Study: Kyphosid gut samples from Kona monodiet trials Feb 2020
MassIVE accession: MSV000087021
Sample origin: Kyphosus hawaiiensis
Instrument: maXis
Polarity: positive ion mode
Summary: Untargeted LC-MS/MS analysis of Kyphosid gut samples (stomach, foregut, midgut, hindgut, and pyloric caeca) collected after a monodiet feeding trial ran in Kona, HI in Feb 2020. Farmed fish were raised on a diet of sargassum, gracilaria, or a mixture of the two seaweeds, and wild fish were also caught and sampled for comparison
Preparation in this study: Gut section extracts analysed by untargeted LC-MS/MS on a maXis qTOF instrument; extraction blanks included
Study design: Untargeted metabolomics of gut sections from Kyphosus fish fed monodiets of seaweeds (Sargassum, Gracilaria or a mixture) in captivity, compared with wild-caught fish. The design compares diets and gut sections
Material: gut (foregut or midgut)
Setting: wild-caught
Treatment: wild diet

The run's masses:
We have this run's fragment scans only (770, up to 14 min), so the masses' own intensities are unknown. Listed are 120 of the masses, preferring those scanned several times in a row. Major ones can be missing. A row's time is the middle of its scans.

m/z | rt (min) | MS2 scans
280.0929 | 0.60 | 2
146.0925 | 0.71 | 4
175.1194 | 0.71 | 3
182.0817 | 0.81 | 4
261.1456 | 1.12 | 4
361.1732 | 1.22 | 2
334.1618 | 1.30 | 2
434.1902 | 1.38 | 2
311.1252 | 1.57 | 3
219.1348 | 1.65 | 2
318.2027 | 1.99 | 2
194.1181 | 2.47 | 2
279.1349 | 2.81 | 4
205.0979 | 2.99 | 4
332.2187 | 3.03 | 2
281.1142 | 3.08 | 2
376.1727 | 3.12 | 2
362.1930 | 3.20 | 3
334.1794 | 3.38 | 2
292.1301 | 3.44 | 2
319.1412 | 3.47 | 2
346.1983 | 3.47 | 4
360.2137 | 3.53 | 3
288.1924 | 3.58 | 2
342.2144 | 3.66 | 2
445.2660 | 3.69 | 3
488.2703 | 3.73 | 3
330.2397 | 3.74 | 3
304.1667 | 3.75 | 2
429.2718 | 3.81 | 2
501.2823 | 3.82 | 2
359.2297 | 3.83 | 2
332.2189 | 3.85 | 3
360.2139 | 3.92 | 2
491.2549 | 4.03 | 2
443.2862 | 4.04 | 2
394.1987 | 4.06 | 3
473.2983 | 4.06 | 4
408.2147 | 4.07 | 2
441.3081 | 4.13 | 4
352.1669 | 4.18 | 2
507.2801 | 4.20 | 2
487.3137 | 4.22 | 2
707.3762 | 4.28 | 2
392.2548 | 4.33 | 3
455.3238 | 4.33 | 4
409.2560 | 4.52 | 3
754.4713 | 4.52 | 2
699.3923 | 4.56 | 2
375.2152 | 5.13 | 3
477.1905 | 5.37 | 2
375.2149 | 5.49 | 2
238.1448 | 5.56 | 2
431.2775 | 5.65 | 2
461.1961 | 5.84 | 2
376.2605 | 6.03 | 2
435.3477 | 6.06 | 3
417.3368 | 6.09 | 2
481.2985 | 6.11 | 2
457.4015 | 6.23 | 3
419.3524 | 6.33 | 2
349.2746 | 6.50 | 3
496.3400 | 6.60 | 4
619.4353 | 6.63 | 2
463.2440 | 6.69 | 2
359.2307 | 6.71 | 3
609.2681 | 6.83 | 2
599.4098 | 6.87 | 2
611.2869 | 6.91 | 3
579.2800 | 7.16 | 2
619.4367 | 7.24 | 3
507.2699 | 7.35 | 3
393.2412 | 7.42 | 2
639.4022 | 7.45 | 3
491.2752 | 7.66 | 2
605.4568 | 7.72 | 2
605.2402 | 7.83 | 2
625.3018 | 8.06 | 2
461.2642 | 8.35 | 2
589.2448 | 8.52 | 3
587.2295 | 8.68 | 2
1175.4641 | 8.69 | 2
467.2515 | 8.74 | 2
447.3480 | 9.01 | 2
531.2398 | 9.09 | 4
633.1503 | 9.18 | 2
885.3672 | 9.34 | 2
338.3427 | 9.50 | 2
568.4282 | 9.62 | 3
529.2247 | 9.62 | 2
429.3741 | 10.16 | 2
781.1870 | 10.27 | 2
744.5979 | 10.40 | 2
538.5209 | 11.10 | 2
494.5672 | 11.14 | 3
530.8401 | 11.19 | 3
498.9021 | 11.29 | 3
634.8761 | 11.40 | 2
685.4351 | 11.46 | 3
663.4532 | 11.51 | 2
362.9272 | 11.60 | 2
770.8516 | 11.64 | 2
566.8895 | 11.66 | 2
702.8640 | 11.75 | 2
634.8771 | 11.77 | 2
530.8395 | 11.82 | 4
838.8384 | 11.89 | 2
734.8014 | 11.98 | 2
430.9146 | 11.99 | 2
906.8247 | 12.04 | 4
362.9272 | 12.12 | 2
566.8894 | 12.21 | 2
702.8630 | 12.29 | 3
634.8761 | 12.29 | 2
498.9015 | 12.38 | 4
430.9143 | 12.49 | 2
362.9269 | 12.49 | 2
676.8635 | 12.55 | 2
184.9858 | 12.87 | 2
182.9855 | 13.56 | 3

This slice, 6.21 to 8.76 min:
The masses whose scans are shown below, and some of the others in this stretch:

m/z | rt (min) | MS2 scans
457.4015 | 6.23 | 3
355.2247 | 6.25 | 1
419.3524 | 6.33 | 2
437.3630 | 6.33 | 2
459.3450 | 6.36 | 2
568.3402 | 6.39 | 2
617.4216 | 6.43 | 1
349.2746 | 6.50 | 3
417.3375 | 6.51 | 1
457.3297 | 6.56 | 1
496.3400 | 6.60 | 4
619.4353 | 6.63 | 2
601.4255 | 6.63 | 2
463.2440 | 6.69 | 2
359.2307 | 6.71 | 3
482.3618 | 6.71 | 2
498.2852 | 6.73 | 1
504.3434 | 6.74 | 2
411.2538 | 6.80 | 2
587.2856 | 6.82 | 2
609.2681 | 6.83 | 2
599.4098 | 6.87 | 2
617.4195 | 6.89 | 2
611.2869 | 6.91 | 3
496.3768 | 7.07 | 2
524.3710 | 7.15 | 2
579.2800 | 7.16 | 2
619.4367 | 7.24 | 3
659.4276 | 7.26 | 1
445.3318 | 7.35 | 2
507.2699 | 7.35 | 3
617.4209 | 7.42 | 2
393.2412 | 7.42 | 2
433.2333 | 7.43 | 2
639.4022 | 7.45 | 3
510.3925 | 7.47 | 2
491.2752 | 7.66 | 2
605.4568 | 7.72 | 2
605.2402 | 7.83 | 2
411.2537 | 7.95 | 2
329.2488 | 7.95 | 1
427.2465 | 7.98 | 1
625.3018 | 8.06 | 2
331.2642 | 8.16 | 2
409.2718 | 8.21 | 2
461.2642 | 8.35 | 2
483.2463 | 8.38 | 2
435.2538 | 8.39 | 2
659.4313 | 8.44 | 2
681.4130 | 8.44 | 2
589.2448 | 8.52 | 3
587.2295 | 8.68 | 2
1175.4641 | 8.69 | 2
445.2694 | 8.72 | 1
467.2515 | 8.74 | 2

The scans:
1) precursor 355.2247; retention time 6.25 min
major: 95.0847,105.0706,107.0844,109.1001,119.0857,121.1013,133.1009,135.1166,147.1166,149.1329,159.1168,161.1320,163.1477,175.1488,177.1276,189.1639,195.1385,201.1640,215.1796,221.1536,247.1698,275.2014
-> Fragments: 215.1796 C16H23+, 161.1320 C12H17+, 147.1166 C11H15+, 135.1166 C10H15+, 133.1009 C10H13+, 121.1013 C9H13+. Best ion formula, uncertain: C21H32NaO3+.

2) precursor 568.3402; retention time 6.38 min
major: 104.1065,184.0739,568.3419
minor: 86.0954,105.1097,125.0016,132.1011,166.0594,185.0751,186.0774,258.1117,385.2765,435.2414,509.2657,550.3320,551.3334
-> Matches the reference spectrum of LPC 22:6: C30H50NO7P, ion [M+H]+. Class: lysophosphatidylcholine.

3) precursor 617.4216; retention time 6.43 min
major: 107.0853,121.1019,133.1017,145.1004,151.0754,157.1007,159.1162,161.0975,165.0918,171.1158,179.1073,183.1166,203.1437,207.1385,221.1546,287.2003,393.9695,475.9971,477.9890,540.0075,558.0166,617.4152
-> Assigned product ions: 221.1546 C14H21O2+, 203.1437 C14H19O+, 165.0918 C10H13O2+. C40H57O5+; most likely C40H56O5 as [M+H]+. No structure assigned. Likely class: Prenol lipids.

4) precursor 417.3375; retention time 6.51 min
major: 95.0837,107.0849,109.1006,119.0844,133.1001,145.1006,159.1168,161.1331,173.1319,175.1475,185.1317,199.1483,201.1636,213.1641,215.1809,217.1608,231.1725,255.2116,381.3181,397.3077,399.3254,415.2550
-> Composition C27H45O3+; not identified further. Likely class: Steroids and steroid derivatives.
Candidates, with the chance of each: 0.27 Calcitriol, C=C1C(=CC=C2CCCC3(C)C2CCC3C(C)CCCC(C)(C)O)CC(O)CC1O as [M+H]+; 0.10 epoxy-7alpha-hydroxycholesterol, CC(CCC1OC1(C)C)C1CCC2C3C(O)C=C4CC(O)CCC4(C)C3CCC12C as [M+H]+; 0.09 Secalciferol, C=C1CCC(O)CC1=CC=C1CCCC2(C)C1CCC2C(C)CCC(O)C(C)(C)O as [M+H]+; 0.07 Tacalcitol, C=C1C(=CC=C2CCCC3(C)C2CCC3C(C)CCC(O)C(C)C)CC(O)CC1O as [M+H]+; 0.06 Latimerol, CC(CCCC(CO)CO)C1CCC2C3C(O)CC4CC(O)CCC4(C)C3CC(O)C12C as [M+H-2H2O]+; 0.41 other

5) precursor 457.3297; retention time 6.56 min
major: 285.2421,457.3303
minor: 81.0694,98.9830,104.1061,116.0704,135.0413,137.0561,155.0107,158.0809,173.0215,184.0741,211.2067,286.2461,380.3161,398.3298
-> Composition C27H46NaO4+; not identified further. This ion alone may not settle the call.

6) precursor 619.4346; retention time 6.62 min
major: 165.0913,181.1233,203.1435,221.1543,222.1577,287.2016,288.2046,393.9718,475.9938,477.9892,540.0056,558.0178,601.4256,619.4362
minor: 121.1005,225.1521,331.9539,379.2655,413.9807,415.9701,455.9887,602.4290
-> Assigned product ions: 287.2016 C19H27O2+, 221.1543 C14H21O2+, 165.0913 C10H13O2+. C40H59O5+; most likely C40H58O5 as [M+H]+. No structure assigned. Likely class: Prenol lipids.

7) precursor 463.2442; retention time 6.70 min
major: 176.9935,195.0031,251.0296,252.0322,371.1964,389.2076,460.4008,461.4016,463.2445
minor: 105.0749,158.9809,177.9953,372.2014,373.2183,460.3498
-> Fragment formulas: 251.0296 C6H13NaO7P+, 195.0031 C3H9NaO6P+, 158.9809 C3H5NaO4P+. Composition C20H41NaO8P+; not identified further.

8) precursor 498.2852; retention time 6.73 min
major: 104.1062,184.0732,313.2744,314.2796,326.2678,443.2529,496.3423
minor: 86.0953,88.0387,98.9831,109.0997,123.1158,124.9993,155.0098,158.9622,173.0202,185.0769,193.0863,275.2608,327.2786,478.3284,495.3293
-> A weak lead: LPS 16:0, C22H44NO9P, [M+H]+.

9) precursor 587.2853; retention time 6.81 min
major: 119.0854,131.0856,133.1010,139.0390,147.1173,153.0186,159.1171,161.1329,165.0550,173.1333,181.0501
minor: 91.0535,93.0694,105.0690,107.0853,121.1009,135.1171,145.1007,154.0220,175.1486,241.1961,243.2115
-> Composition C32H43O10+; not identified further.

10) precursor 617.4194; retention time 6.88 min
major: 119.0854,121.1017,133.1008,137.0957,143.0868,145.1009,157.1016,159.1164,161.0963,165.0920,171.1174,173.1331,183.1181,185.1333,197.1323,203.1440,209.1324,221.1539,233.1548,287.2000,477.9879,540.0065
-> C40H57O5+; most likely C40H56O5 as [M+H]+. No structure assigned. Likely class: Prenol lipids.

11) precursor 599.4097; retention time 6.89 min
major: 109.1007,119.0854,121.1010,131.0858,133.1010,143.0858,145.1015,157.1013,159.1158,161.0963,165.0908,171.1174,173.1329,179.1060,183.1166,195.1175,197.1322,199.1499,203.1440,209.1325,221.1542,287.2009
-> Best ion formula, uncertain: C40H55O4+. Likely class: Prenol lipids.

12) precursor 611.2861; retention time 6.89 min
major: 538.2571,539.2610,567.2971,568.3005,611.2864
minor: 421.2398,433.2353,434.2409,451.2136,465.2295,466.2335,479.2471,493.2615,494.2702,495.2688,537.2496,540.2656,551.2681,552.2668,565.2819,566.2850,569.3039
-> Peaks explained: 567.2971 C34H39N4O4+, 565.2819 C34H37N4O4+, 551.2681 C33H35N4O4+, 538.2571 C34H36NO5+, 537.2496 C32H33N4O4+, 494.2702 C33H36NO3+. C35H39N4O6+; most likely C35H38N4O6 as [M+H]+. No structure assigned. Likely class: Tetrapyrroles and derivatives.

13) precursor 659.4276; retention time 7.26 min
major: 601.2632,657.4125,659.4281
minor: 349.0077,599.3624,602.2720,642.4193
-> Best ion formula, uncertain: C40H60NaO6+. This scan alone may not settle the call.

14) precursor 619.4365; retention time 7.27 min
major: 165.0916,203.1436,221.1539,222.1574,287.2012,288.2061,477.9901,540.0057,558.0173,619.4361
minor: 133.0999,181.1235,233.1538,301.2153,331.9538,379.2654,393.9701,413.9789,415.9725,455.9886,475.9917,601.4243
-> C40H59O5+; most likely C40H58O5 as [M+H]+. No structure assigned. Likely class: Prenol lipids.

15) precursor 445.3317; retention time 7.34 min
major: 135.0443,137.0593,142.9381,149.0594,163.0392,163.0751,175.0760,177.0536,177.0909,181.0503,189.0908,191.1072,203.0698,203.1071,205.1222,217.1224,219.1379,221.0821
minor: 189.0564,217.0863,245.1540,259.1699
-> Fragment formulas: 191.1072 C12H15O2+, 177.0909 C11H13O2+, 163.0751 C10H11O2+, 163.0392 C9H7O3+, 137.0593 C8H9O2+, 135.0443 C8H7O2+. Formula only (level 4): ion C28H45O4+; adduct uncertain.

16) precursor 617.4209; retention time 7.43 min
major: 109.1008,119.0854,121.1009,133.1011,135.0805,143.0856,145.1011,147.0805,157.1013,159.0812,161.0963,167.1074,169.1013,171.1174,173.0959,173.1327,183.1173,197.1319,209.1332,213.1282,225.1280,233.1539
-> C40H57O5+; most likely C40H56O5 as [M+H]+. No structure assigned. Likely class: Prenol lipids.
Candidates for C40H56O5 [M+H]+, with the chance of each: 0.44 Fucoxanthinol, CC(C=C=C1C(C)(C)CC(O)CC1(C)O)=CC=CC(C)=CC=CC=C(C)C=CC=C(C)C(=O)CC12OC1(C)CC(O)CC2(C)C; 0.05 Allenicmytiloxanthin, CC(C=C=C1C(C)(C)CC(O)CC1(C)O)=CC=CC(C)=CC=CC=C(C)C=CC=C(C)C(O)=CC(=O)C1(C)CC(O)CC1(C)C; 0.05 CC(C=CC=C(C)C=CC12OC1(C)CC(O)CC2(C)C)=CC=CC=C(C)C=CC=C(C=C=C1C(C)(C)CC(O)CC1(C)O)CO; 0.46 other

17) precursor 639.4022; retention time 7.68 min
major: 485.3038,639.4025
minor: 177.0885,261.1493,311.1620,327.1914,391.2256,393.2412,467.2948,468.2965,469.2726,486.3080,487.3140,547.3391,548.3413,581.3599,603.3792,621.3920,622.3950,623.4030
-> This mass peaks at the same time as that of scan 16, and the two masses fit one molecule, C40H56O5, as [M+H]+ there and [M+Na]+ here. The ion is then C40H56NaO5+.
Candidates for C40H56O5 [M+Na]+, with the chance of each: 0.29 Fucoxanthinol, CC(C=C=C1C(C)(C)CC(O)CC1(C)O)=CC=CC(C)=CC=CC=C(C)C=CC=C(C)C(=O)CC12OC1(C)CC(O)CC2(C)C; 0.03 Allenicmytiloxanthin, CC(C=C=C1C(C)(C)CC(O)CC1(C)O)=CC=CC(C)=CC=CC=C(C)C=CC=C(C)C(O)=CC(=O)C1(C)CC(O)CC1(C)C; 0.68 other

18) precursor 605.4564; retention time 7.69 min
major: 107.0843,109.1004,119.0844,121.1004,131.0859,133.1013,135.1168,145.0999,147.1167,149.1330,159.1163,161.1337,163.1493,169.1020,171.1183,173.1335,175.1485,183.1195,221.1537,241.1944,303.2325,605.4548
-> Assigned product ions: 147.1167 C11H15+, 133.1013 C10H13+. Best ion formula, uncertain: C40H61O4+.

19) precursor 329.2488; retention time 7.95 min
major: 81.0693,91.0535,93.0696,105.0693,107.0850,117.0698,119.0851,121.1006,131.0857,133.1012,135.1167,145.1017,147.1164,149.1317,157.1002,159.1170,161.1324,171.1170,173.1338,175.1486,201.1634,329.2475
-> Assigned ions: 145.1017 C11H13+, 131.0857 C10H11+. Composition C22H33O2+; not identified further. Likely class: Fatty Acyls.

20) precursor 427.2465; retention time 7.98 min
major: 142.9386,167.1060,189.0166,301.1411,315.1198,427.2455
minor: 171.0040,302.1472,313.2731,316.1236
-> C24H36NaO5+; most likely C24H36O5 as [M+Na]+. No structure assigned. Likely class: Benzene and substituted derivatives.
Candidates for C24H36O5 [M+Na]+, with the chance of each: 0.08 CCCCC(CC)COC(=O)c1ccccc1C(=O)OCC(CC)CCC(C)=O (in silico); 0.05 2-O-octanoyl 1-O-octyl benzene-1,2-dicarboxylate, CCCCCCCCOC(=O)c1ccccc1C(=O)OC(=O)CCCCCCC; 0.87 other

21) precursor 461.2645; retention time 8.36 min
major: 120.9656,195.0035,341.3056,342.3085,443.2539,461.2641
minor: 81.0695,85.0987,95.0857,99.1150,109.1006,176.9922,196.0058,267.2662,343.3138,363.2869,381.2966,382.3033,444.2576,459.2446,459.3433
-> Peaks explained: 443.2539 C21H41NaO6P+, 381.2966 C21H42NaO4+, 195.0035 C3H9NaO6P+. LPA 18:0, C21H43O7P, [M+Na]+ (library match). Belongs to lysophosphatidic acid.

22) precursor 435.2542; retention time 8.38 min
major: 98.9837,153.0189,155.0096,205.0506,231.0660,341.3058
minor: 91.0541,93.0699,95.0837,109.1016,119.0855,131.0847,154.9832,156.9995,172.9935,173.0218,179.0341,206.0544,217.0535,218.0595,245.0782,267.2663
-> Small ions: 131.0847 C10H11+, 119.0855 C9H11+, 109.1016 C8H13+, 93.0699 C7H9+, 91.0541 C7H7+.

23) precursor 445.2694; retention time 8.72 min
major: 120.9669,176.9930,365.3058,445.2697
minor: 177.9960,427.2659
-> C21H43NaO6P+; most likely C21H43O6P as [M+Na]+. No structure assigned.

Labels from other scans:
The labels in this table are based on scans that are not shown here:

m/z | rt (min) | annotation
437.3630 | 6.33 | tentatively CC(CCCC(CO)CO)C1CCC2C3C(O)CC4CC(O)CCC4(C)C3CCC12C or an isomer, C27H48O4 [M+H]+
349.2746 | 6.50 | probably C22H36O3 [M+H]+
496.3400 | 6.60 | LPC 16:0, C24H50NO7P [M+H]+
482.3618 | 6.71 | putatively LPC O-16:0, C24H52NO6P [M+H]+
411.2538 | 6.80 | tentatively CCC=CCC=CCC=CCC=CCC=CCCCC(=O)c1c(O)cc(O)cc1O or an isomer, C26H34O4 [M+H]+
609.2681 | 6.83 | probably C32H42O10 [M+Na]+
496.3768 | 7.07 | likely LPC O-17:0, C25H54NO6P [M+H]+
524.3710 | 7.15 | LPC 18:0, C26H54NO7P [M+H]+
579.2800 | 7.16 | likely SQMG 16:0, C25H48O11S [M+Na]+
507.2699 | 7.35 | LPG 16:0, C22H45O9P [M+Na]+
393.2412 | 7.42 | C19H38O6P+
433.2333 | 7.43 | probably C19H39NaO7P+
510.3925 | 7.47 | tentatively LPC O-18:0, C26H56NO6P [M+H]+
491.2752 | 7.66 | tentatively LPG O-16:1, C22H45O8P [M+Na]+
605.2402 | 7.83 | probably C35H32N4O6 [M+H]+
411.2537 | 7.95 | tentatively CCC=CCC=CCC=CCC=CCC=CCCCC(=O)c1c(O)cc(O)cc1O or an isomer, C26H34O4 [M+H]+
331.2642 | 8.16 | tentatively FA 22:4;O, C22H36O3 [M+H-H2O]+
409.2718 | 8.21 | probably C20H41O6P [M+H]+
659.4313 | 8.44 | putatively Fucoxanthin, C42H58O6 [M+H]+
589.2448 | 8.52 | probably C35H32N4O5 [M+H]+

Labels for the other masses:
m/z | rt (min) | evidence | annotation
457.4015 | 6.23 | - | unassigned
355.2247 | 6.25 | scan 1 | tentatively C21H32NaO3+
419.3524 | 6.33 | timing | probably [M+H-H2O]+ of the molecule that gives 437.3630 (C27H48O4)
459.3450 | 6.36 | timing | probably [M+Na]+ of the molecule that gives 437.3630 (C27H48O4)
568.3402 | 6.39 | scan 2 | putatively LPC 22:6, C30H50NO7P [M+H]+
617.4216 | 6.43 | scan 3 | probably C40H56O5 [M+H]+
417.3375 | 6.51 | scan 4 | C27H45O3+
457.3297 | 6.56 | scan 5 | probably C27H46NaO4+
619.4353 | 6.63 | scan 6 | probably C40H58O5 [M+H]+
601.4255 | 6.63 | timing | probably [M+H-H2O]+ of the molecule that gives 619.4353 (C40H58O5)
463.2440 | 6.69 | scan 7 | C20H41NaO8P+
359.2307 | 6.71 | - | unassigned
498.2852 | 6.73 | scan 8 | tentatively LPS 16:0, C22H44NO9P [M+H]+
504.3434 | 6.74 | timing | probably [M+Na]+ of the molecule that gives 482.3618 (putatively LPC O-16:0)
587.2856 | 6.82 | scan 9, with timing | probably [M+H]+ of the molecule that gives 609.2681 (C32H42O10)
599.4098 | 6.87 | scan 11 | tentatively C40H55O4+
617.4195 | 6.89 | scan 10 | probably C40H56O5 [M+H]+
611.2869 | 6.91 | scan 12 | probably C35H38N4O6 [M+H]+
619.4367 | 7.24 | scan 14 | probably C40H58O5 [M+H]+
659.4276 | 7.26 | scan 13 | tentatively C40H60NaO6+
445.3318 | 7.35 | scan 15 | C28H45O4+
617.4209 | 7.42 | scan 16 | probably C40H56O5 [M+H]+
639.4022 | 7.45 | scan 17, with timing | probably [M+Na]+ of the molecule that gives 617.4209 (C40H56O5)
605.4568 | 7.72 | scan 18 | tentatively C40H61O4+
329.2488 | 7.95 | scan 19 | C22H33O2+
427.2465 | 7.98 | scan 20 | probably C24H36O5 [M+Na]+
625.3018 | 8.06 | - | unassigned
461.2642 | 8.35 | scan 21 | putatively LPA 18:0, C21H43O7P [M+Na]+
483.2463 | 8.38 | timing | probably [M+2Na-H]+ of the molecule that gives 461.2642 (putatively LPA 18:0)
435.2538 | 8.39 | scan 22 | unassigned
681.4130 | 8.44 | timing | probably [M+Na]+ of the molecule that gives 659.4313 (putatively Fucoxanthin)
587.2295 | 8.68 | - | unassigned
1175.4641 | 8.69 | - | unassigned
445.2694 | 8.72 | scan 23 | probably C21H43O6P [M+Na]+
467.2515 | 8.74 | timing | probably [M+2Na-H]+ of the molecule that gives 445.2694 (C21H43O6P)

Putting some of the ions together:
- At 6.33 min, 3 masses probably come from one molecule, tentatively CC(CCCC(CO)CO)C1CCC2C3C(O)CC4CC(O)CCC4(C)C3CCC12C or an isomer (C27H48O4): 437.3630 [M+H]+, 459.3450 [M+Na]+ and 419.3524 [M+H-H2O]+.
- At 6.63 min, 2 masses probably come from one molecule, C40H58O5: 619.4353 [M+H]+ and 601.4255 [M+H-H2O]+.
- At 6.71 min, 2 masses probably come from one molecule, putatively LPC O-16:0 (C24H52NO6P): 482.3618 [M+H]+ and 504.3434 [M+Na]+.
- At 6.83 min, 2 masses probably come from one molecule, C32H42O10: 609.2681 [M+Na]+ and 587.2856 [M+H]+.
- At 7.42 min, 2 masses probably come from one molecule, C40H56O5: 617.4209 [M+H]+ and 639.4022 [M+Na]+.
- At 8.35 min, 2 masses probably come from one molecule, putatively LPA 18:0 (C21H43O7P): 461.2642 [M+Na]+ and 483.2463 [M+2Na-H]+.
- At 8.44 min, 2 masses probably come from one molecule, putatively Fucoxanthin (C42H58O6): 659.4313 [M+H]+ and 681.4130 [M+Na]+.
- At 8.72 min, 2 masses probably come from one molecule, C21H43O6P: 445.2694 [M+Na]+ and 467.2515 [M+2Na-H]+.